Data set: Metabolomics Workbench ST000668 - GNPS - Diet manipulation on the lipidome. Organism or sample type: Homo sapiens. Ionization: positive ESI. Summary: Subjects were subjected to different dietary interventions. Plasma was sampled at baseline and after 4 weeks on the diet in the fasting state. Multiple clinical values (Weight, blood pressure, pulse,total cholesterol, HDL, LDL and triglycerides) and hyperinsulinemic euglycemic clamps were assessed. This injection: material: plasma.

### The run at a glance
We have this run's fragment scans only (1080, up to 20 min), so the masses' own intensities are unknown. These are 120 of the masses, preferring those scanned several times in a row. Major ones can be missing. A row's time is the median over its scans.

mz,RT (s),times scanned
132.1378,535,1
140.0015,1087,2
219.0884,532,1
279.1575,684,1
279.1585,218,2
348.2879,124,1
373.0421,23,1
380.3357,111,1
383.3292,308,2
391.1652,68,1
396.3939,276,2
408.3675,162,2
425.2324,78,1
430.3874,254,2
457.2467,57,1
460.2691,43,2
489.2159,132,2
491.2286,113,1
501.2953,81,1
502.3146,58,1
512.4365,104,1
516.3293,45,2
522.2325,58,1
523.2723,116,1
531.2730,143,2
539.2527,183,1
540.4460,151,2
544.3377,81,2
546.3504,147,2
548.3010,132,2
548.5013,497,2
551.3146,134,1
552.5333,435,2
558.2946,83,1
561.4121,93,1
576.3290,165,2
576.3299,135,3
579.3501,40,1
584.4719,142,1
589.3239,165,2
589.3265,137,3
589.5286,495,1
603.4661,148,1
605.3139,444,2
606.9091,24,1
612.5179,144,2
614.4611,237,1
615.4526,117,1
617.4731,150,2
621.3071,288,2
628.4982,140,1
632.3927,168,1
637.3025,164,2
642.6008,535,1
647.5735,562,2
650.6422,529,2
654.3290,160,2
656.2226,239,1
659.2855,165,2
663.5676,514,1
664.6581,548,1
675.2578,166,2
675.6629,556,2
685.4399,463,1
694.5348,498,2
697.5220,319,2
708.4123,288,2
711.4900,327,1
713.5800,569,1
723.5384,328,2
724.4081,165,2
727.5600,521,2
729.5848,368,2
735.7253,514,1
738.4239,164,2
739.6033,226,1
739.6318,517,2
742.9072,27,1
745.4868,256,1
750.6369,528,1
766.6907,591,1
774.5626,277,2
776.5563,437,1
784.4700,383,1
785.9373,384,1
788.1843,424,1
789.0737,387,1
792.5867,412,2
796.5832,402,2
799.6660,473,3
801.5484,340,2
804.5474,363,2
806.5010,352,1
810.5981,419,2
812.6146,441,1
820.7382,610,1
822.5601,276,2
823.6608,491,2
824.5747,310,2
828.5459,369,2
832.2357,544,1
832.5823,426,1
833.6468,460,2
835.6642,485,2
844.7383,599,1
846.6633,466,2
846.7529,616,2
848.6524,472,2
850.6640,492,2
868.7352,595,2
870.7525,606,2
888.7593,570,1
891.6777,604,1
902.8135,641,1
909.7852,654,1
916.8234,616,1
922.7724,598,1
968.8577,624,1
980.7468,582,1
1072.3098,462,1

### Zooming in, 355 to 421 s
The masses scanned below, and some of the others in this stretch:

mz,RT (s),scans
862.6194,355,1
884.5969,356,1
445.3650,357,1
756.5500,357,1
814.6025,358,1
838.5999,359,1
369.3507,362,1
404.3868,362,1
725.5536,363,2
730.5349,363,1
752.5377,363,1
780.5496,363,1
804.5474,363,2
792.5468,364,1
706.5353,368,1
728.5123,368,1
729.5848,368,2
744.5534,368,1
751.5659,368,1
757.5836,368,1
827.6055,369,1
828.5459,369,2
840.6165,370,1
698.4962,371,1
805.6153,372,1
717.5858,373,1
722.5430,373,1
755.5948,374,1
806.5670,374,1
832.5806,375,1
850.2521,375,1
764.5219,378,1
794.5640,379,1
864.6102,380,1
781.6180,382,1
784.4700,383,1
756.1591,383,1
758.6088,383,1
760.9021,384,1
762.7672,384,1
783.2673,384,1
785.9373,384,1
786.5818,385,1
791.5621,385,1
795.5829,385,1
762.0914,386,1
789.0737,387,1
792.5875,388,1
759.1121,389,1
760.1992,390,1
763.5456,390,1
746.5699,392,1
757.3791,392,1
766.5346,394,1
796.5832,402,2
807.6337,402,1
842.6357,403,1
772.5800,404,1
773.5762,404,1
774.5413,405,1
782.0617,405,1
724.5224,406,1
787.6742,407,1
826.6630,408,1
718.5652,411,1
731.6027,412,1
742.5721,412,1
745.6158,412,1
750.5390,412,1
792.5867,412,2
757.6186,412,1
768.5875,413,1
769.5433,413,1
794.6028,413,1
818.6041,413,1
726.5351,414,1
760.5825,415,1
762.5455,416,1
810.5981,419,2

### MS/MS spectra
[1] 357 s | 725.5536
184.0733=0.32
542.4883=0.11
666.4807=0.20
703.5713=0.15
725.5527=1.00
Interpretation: Likely the lipid SM 36:4;O2 (C41H77N2O6P, [M+H]+).
Peak assignments: 725.5527 = C41H78N2O6P+ (precursor); 666.4807 = C38H69NO6P+ loss of C3H9N; 184.0733 = C5H15NO4P+

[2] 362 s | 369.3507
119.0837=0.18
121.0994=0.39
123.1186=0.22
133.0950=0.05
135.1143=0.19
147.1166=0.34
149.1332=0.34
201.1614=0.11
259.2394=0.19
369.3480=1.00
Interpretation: Ion formula C27H45+; adduct and structure open. A better scan would help confirm this.

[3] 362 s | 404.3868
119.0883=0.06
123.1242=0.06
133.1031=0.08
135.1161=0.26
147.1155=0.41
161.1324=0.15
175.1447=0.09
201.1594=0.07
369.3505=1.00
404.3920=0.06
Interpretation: Ion formula C27H50NO+; adduct and structure open. Likely class: Steroids and steroid derivatives.
Peak assignments: 404.3920 = C27H50NO+ (precursor); 369.3505 = C27H45+ loss of H2O + NH3; 161.1324 = C12H17+; 147.1155 = C11H15+; 135.1161 = C10H15+

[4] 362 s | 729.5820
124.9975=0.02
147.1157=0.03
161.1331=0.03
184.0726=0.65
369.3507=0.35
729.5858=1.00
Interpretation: A weak lead: SM 36:2;O2, C41H81N2O6P, [M+H]+. A better scan would help confirm this.
Peak assignments: 729.5858 = C41H82N2O6P+ (precursor); 369.3507 = C27H45+; 184.0726 = C5H15NO4P+; 161.1331 = C12H17+; 147.1157 = C11H15+

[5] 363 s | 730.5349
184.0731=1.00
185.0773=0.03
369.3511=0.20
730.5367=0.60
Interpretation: Fragments are those of a phosphatidylcholine. Mass fits PC 32:2, C40H76NO8P, as [M+H]+.
Peak assignments: 730.5367 = C40H77NO8P+ (precursor); 369.3511 = C27H45+; 184.0731 = C5H15NO4P+

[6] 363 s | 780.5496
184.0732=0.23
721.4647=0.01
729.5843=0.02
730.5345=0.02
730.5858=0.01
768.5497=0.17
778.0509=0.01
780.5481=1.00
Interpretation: PC 36:5, C44H78NO8P, [M+H]+; phosphatidylcholine by its class-specific fragments. Only the total of carbons and double bonds is known.
Peak assignments: 780.5481 = C44H79NO8P+ (precursor); 730.5345 = C40H77NO8P+ loss of C4H2; 184.0732 = C5H15NO4P+

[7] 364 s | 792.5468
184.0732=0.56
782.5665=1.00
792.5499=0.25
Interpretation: Ion formula probably C45H79NO8P+. Much of the strong signal is not assigned to this ion.

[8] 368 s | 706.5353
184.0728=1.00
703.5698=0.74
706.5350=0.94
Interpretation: Fragments are those of a phosphatidylcholine. Mass fits PC 30:0, C38H76NO8P, as [M+H]+.
Peak assignments: 706.5350 = C38H77NO8P+ (precursor); 184.0728 = C5H15NO4P+

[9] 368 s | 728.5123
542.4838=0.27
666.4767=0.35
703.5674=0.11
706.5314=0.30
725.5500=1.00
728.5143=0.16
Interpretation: Comes out with scan 8, and together they fit one molecule, C38H76NO8P, as [M+H]+ there and [M+Na]+ here. The ion is then C38H76NNaO8P+.

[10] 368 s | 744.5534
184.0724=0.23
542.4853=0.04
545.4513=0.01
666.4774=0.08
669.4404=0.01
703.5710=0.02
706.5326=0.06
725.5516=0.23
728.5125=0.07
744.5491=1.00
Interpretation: Ion formula C41H79NO8P+; adduct and structure open.

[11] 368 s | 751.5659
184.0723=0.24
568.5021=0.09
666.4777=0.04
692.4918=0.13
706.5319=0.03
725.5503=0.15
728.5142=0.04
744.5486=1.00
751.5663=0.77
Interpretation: Appears at about the same time as scan 4, and together they fit one molecule, C41H81N2O6P, as [M+H]+ there and [M+Na]+ here. That would make the ion C41H81N2NaO6P+.

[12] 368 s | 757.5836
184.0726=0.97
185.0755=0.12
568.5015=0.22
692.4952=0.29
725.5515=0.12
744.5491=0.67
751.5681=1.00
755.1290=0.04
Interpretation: Ion formula probably C42H82N2O7P+.

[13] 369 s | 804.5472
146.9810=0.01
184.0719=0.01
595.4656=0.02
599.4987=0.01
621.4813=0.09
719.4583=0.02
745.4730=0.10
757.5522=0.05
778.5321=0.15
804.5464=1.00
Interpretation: C44H80NNaO8P+; most likely C44H80NO8P as [M+Na]+. No structure assigned. Likely class: Glycerophospholipids.
Peak assignments: 804.5464 = C44H80NNaO8P+ (precursor); 745.4730 = C41H71NaO8P+ loss of C3H9N; 719.4583 = C39H69NaO8P+ loss of C5H11N; 146.9810 = C2H5NaO4P+

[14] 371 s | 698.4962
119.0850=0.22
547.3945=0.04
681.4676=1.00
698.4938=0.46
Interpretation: Ion formula probably C42H68NO7+.
Peak assignments: 698.4938 = C42H68NO7+ (precursor); 681.4676 = C42H65O7+ loss of NH3; 547.3945 = C33H55O6+ loss of C9H13NO; 119.0850 = C9H11+
Ranked candidates for C42H64O7 [M+NH4]+: CCCCCCCCCCCCCCCCCC(=O)OCC(O)C1OC(c2ccc(C)c(C)c2)OC2COC(c3ccc(C)c(C)c3)OC21 0.14; other 0.86

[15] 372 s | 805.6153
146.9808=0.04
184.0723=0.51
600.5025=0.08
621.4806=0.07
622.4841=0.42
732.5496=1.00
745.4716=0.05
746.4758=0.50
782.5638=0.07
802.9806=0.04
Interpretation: A weak lead: SM 42:6;O2, C47H85N2O6P, [M+H]+. A better scan would help confirm this.
Peak assignments: 184.0723 = C5H15NO4P+

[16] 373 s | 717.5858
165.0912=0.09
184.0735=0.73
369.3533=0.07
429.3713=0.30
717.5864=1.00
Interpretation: Level 3: SM 35:1;O2 | C40H81N2O6P | [M+H]+.
Peak assignments: 717.5864 = C40H82N2O6P+ (precursor); 369.3533 = C27H45+; 184.0735 = C5H15NO4P+; 165.0912 = C10H13O2+

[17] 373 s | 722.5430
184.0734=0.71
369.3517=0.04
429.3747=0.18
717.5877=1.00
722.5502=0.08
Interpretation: Ion formula C40H78NNaO6P+; adduct and structure open. This ion alone may not settle the call. Much of the strong signal is not assigned to this ion.

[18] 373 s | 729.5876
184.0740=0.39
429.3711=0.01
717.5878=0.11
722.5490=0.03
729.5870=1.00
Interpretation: [M+H]+ of SM 36:2;O2, C41H81N2O6P (rule-based lipid annotation).

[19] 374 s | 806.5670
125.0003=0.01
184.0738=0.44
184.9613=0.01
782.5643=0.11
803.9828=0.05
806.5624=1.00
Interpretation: Level 3: PC 38:6 | C46H80NO8P | [M+H]+. Sum composition; the individual chains are not resolved.

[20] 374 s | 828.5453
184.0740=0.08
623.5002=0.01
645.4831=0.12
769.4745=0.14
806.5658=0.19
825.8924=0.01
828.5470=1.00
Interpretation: Elutes with scan 19, and the two masses fit one molecule, C46H80NO8P, as [M+H]+ there and [M+Na]+ here. The ion is then C46H80NNaO8P+.
Peak assignments: 828.5470 = C46H80NNaO8P+ (precursor); 769.4745 = C43H71NaO8P+ loss of C3H9N

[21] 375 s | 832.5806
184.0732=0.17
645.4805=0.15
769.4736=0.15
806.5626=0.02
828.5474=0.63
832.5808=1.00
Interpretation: Ion formula probably C48H83NO8P+.

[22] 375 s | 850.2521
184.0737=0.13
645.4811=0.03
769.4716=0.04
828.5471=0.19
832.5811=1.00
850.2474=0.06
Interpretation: Likely siloxane background ion. A better scan would help confirm this.

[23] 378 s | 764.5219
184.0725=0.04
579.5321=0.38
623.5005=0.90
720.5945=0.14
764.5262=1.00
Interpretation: Ion formula C43H75NO8P+; adduct and structure open. A better scan would help confirm this.

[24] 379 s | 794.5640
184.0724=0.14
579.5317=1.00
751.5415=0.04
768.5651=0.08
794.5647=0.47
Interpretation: Ion formula probably C45H81NO8P+.
Peak assignments: 794.5647 = C45H81NO8P+ (precursor); 579.5317 = C37H71O4+; 184.0724 = C5H15NO4P+

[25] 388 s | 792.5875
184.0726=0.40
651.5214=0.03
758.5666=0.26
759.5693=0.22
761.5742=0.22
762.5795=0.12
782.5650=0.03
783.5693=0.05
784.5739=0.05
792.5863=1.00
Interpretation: Lipid: PC O-38:6 (C46H82NO7P, [M+H]+).
Peak assignments: 792.5863 = C46H83NO7P+ (precursor); 762.5795 = C45H81NO6P+ loss of CH2O; 184.0726 = C5H15NO4P+

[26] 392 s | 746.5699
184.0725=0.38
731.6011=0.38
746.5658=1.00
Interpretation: Ion formula probably C41H81NO8P+.

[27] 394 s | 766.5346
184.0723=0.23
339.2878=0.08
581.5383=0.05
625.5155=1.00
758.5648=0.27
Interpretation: Ion formula C43H77NO8P+; adduct and structure open.

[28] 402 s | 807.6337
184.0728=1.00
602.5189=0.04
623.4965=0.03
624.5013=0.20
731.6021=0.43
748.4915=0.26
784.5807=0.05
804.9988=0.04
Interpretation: A weak lead: SM 42:5;O2, C47H87N2O6P, [M+H]+.
Peak assignments: 731.6021 = C41H84N2O6P+ loss of C6H4; 184.0728 = C5H15NO4P+

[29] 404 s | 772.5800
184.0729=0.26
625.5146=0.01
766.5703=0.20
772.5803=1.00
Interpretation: Ion formula probably C43H83NO8P+.
Peak assignments: 772.5803 = C43H83NO8P+ (precursor); 184.0729 = C5H15NO4P+

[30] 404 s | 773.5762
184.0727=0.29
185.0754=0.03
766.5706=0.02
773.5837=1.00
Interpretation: Likely the lipid PC 34:3 (C42H78NO8P, [M+NH4]+).
Peak assignments: 773.5837 = C42H82N2O8P+ (precursor); 184.0727 = C5H15NO4P+

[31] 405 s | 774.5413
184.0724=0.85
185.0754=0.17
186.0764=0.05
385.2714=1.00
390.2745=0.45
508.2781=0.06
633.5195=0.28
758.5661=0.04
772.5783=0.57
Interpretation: Ion formula probably C45H77NO7P+. Likely class: Glycerophospholipids.
Peak assignments: 508.2781 = C27H43NO6P+; 390.2745 = C20H41NO4P+; 184.0724 = C5H15NO4P+

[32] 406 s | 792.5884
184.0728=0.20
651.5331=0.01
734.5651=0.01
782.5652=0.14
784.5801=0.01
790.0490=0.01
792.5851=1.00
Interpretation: [M+H]+ of PC O-38:6, C46H82NO7P (rule-based lipid annotation). Only the total of carbons and double bonds is known.
Peak assignments: 792.5851 = C46H83NO7P+ (precursor); 184.0728 = C5H15NO4P+

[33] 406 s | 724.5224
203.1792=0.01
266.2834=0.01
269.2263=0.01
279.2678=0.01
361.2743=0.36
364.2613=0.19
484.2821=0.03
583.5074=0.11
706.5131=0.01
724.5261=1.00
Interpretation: Ion formula C41H75NO7P+; adduct and structure open. Likely class: Glycerophospholipids.
Peak assignments: 724.5261 = C41H75NO7P+ (precursor); 583.5074 = C39H67O3+ loss of C2H8NO4P; 484.2821 = C25H43NO6P+; 361.2743 = C23H37O3+

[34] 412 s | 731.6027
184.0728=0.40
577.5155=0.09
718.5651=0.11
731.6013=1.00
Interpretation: SM 36:1;O2, C41H83N2O6P, [M+H]+; sphingomyelin by its class-specific fragments.
Peak assignments: 731.6013 = C41H84N2O6P+ (precursor); 184.0728 = C5H15NO4P+

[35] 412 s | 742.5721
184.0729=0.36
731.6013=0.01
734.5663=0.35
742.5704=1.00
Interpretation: Level 3: PC O-34:3 | C42H80NO7P | [M+H]+.
Peak assignments: 742.5704 = C42H81NO7P+ (precursor); 184.0729 = C5H15NO4P+

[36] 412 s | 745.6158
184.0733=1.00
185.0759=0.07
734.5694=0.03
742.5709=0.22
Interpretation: Fragments are those of a sphingomyelin. Mass fits SM 37:1;O2, C42H85N2O6P, as [M+H]+.
Peak assignments: 184.0733 = C5H15NO4P+

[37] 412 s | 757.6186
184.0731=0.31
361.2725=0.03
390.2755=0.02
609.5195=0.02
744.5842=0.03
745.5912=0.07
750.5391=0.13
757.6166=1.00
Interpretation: Fragments are those of a sphingomyelin. Mass fits SM 38:2;O2, C43H85N2O6P, as [M+H]+.
Peak assignments: 757.6166 = C43H86N2O6P+ (precursor); 361.2725 = C23H37O3+; 184.0731 = C5H15NO4P+

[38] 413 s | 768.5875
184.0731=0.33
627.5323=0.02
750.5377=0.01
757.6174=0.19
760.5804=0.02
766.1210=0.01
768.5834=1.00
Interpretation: ether phosphatidylcholine; PC O-36:4; C44H82NO7P; [M+H]+.
Peak assignments: 768.5834 = C44H83NO7P+ (precursor); 627.5323 = C41H71O4+; 184.0731 = C5H15NO4P+

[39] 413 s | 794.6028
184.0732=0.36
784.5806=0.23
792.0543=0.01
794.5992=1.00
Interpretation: Likely the lipid PC O-38:5 (C46H84NO7P, [M+H]+).
Peak assignments: 794.5992 = C46H85NO7P+ (precursor); 184.0732 = C5H15NO4P+

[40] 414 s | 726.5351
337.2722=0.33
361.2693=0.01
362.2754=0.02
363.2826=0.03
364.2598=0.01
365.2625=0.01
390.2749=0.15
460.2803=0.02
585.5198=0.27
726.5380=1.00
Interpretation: Lipid PE O-36:4 (C41H76NO7P, [M+H]+); chains and positions are not fixed.
Peak assignments: 726.5380 = C41H77NO7P+ (precursor); 585.5198 = C39H69O3+ loss of C2H8NO4P; 460.2803 = C23H43NO6P+; 390.2749 = C20H41NO4P+; 337.2722 = C21H37O3+

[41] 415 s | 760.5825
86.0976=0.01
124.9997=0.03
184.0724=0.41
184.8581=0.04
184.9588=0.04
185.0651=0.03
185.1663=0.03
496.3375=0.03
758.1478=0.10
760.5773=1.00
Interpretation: [M+H]+ of PC 34:1, C42H82NO8P (rule-based lipid annotation).
Peak assignments: 760.5773 = C42H83NO8P+ (precursor); 496.3375 = C24H51NO7P+; 184.0724 = C5H15NO4P+; 124.9997 = C2H6O4P+

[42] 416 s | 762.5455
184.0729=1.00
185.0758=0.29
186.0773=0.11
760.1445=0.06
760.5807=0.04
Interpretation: Level 3: PC O-36:7 | C44H76NO7P | [M+H]+.
Peak assignments: 184.0729 = C5H15NO4P+

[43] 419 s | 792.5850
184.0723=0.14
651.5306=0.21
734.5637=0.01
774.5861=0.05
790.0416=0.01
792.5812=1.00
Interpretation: ether phosphatidylcholine; PC O-38:6; C46H82NO7P; [M+H]+.
Peak assignments: 792.5812 = C46H83NO7P+ (precursor); 184.0723 = C5H15NO4P+

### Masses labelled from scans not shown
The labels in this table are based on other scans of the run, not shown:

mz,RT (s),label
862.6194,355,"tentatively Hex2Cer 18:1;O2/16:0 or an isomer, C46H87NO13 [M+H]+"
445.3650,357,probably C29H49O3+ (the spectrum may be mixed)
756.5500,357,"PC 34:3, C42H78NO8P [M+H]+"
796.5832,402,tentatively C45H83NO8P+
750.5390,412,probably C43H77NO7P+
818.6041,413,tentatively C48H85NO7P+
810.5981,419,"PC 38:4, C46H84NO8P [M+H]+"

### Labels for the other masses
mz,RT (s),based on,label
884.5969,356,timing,probably [M+Na]+ of the molecule that gives 862.6194 (tentatively Hex2Cer 18:1;O2/16:0 or an isomer)
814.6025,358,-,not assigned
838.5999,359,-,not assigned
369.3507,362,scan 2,probably C27H45+
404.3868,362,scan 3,C27H50NO+
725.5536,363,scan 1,"likely SM 36:4;O2, C41H77N2O6P [M+H]+"
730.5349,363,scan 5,"PC 32:2, C40H76NO8P [M+H]+"
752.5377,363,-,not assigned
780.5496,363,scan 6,"PC 36:5, C44H78NO8P [M+H]+"
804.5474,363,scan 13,probably C44H80NO8P [M+Na]+
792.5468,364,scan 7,tentatively C45H79NO8P+ (the spectrum may be mixed)
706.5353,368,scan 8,"PC 30:0, C38H76NO8P [M+H]+"
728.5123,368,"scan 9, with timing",probably [M+Na]+ of the molecule that gives 706.5353 (PC 30:0)
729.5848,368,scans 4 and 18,"SM 36:2;O2, C41H81N2O6P [M+H]+"
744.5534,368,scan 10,probably C41H79NO8P+
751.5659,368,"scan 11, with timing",probably [M+Na]+ of the molecule that gives 729.5848 (SM 36:2;O2)
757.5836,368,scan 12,tentatively C42H82N2O7P+
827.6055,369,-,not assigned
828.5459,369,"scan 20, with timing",probably [M+Na]+ of the molecule that gives 806.5670 (PC 38:6)
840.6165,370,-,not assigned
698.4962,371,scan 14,tentatively C42H68NO7+
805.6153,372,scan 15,"tentatively SM 42:6;O2, C47H85N2O6P [M+H]+"
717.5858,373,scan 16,"SM 35:1;O2, C40H81N2O6P [M+H]+"
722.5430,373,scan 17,probably C40H78NNaO6P+ (the spectrum may be mixed)
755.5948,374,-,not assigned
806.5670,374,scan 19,"PC 38:6, C46H80NO8P [M+H]+"
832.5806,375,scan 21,tentatively C48H83NO8P+
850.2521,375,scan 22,probably a siloxane background ion
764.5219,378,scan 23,probably C43H75NO8P+
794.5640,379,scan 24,tentatively C45H81NO8P+
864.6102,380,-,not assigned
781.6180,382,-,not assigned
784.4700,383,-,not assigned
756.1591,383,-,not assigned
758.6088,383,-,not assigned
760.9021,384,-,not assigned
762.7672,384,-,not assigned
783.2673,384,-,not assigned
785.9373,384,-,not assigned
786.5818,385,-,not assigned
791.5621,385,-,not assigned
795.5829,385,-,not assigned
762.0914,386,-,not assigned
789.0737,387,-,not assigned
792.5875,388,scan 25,"PC O-38:6, C46H82NO7P [M+H]+"
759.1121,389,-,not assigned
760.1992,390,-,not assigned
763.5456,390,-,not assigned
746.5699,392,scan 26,tentatively C41H81NO8P+
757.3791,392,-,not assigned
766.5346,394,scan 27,probably C43H77NO8P+
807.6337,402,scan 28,"tentatively SM 42:5;O2, C47H87N2O6P [M+H]+"
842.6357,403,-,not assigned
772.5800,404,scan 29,tentatively C43H83NO8P+
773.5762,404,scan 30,"likely PC 34:3, C42H78NO8P [M+NH4]+"
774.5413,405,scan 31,tentatively C45H77NO7P+
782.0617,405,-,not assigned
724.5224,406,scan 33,C41H75NO7P+
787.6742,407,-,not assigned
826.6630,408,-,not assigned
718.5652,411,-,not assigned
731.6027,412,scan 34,"SM 36:1;O2, C41H83N2O6P [M+H]+"
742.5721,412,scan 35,"PC O-34:3, C42H80NO7P [M+H]+"
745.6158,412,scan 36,"SM 37:1;O2, C42H85N2O6P [M+H]+"
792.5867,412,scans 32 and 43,"PC O-38:6, C46H82NO7P [M+H]+"
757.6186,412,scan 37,"SM 38:2;O2, C43H85N2O6P [M+H]+"
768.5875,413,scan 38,"PC O-36:4, C44H82NO7P [M+H]+"
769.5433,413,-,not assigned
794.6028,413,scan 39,"likely PC O-38:5, C46H84NO7P [M+H]+"
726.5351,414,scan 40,"PE O-36:4, C41H76NO7P [M+H]+"
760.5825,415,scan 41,"PC 34:1, C42H82NO8P [M+H]+"
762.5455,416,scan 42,"PC O-36:7, C44H76NO7P [M+H]+"

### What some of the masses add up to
- At 355 s, 2 masses probably come from one molecule, tentatively Hex2Cer 18:1;O2/16:0 or an isomer (C46H87NO13): 862.6194 [M+H]+ and 884.5969 [M+Na]+.
- At 368 s, 2 masses probably come from one molecule, PC 30:0 (C38H76NO8P): 706.5353 [M+H]+ and 728.5123 [M+Na]+.
- At 368 s, 2 masses probably come from one molecule, SM 36:2;O2 (C41H81N2O6P): 729.5848 [M+H]+ and 751.5659 [M+Na]+.
- At 374 s, 2 masses probably come from one molecule, PC 38:6 (C46H80NO8P): 806.5670 [M+H]+ and 828.5459 [M+Na]+.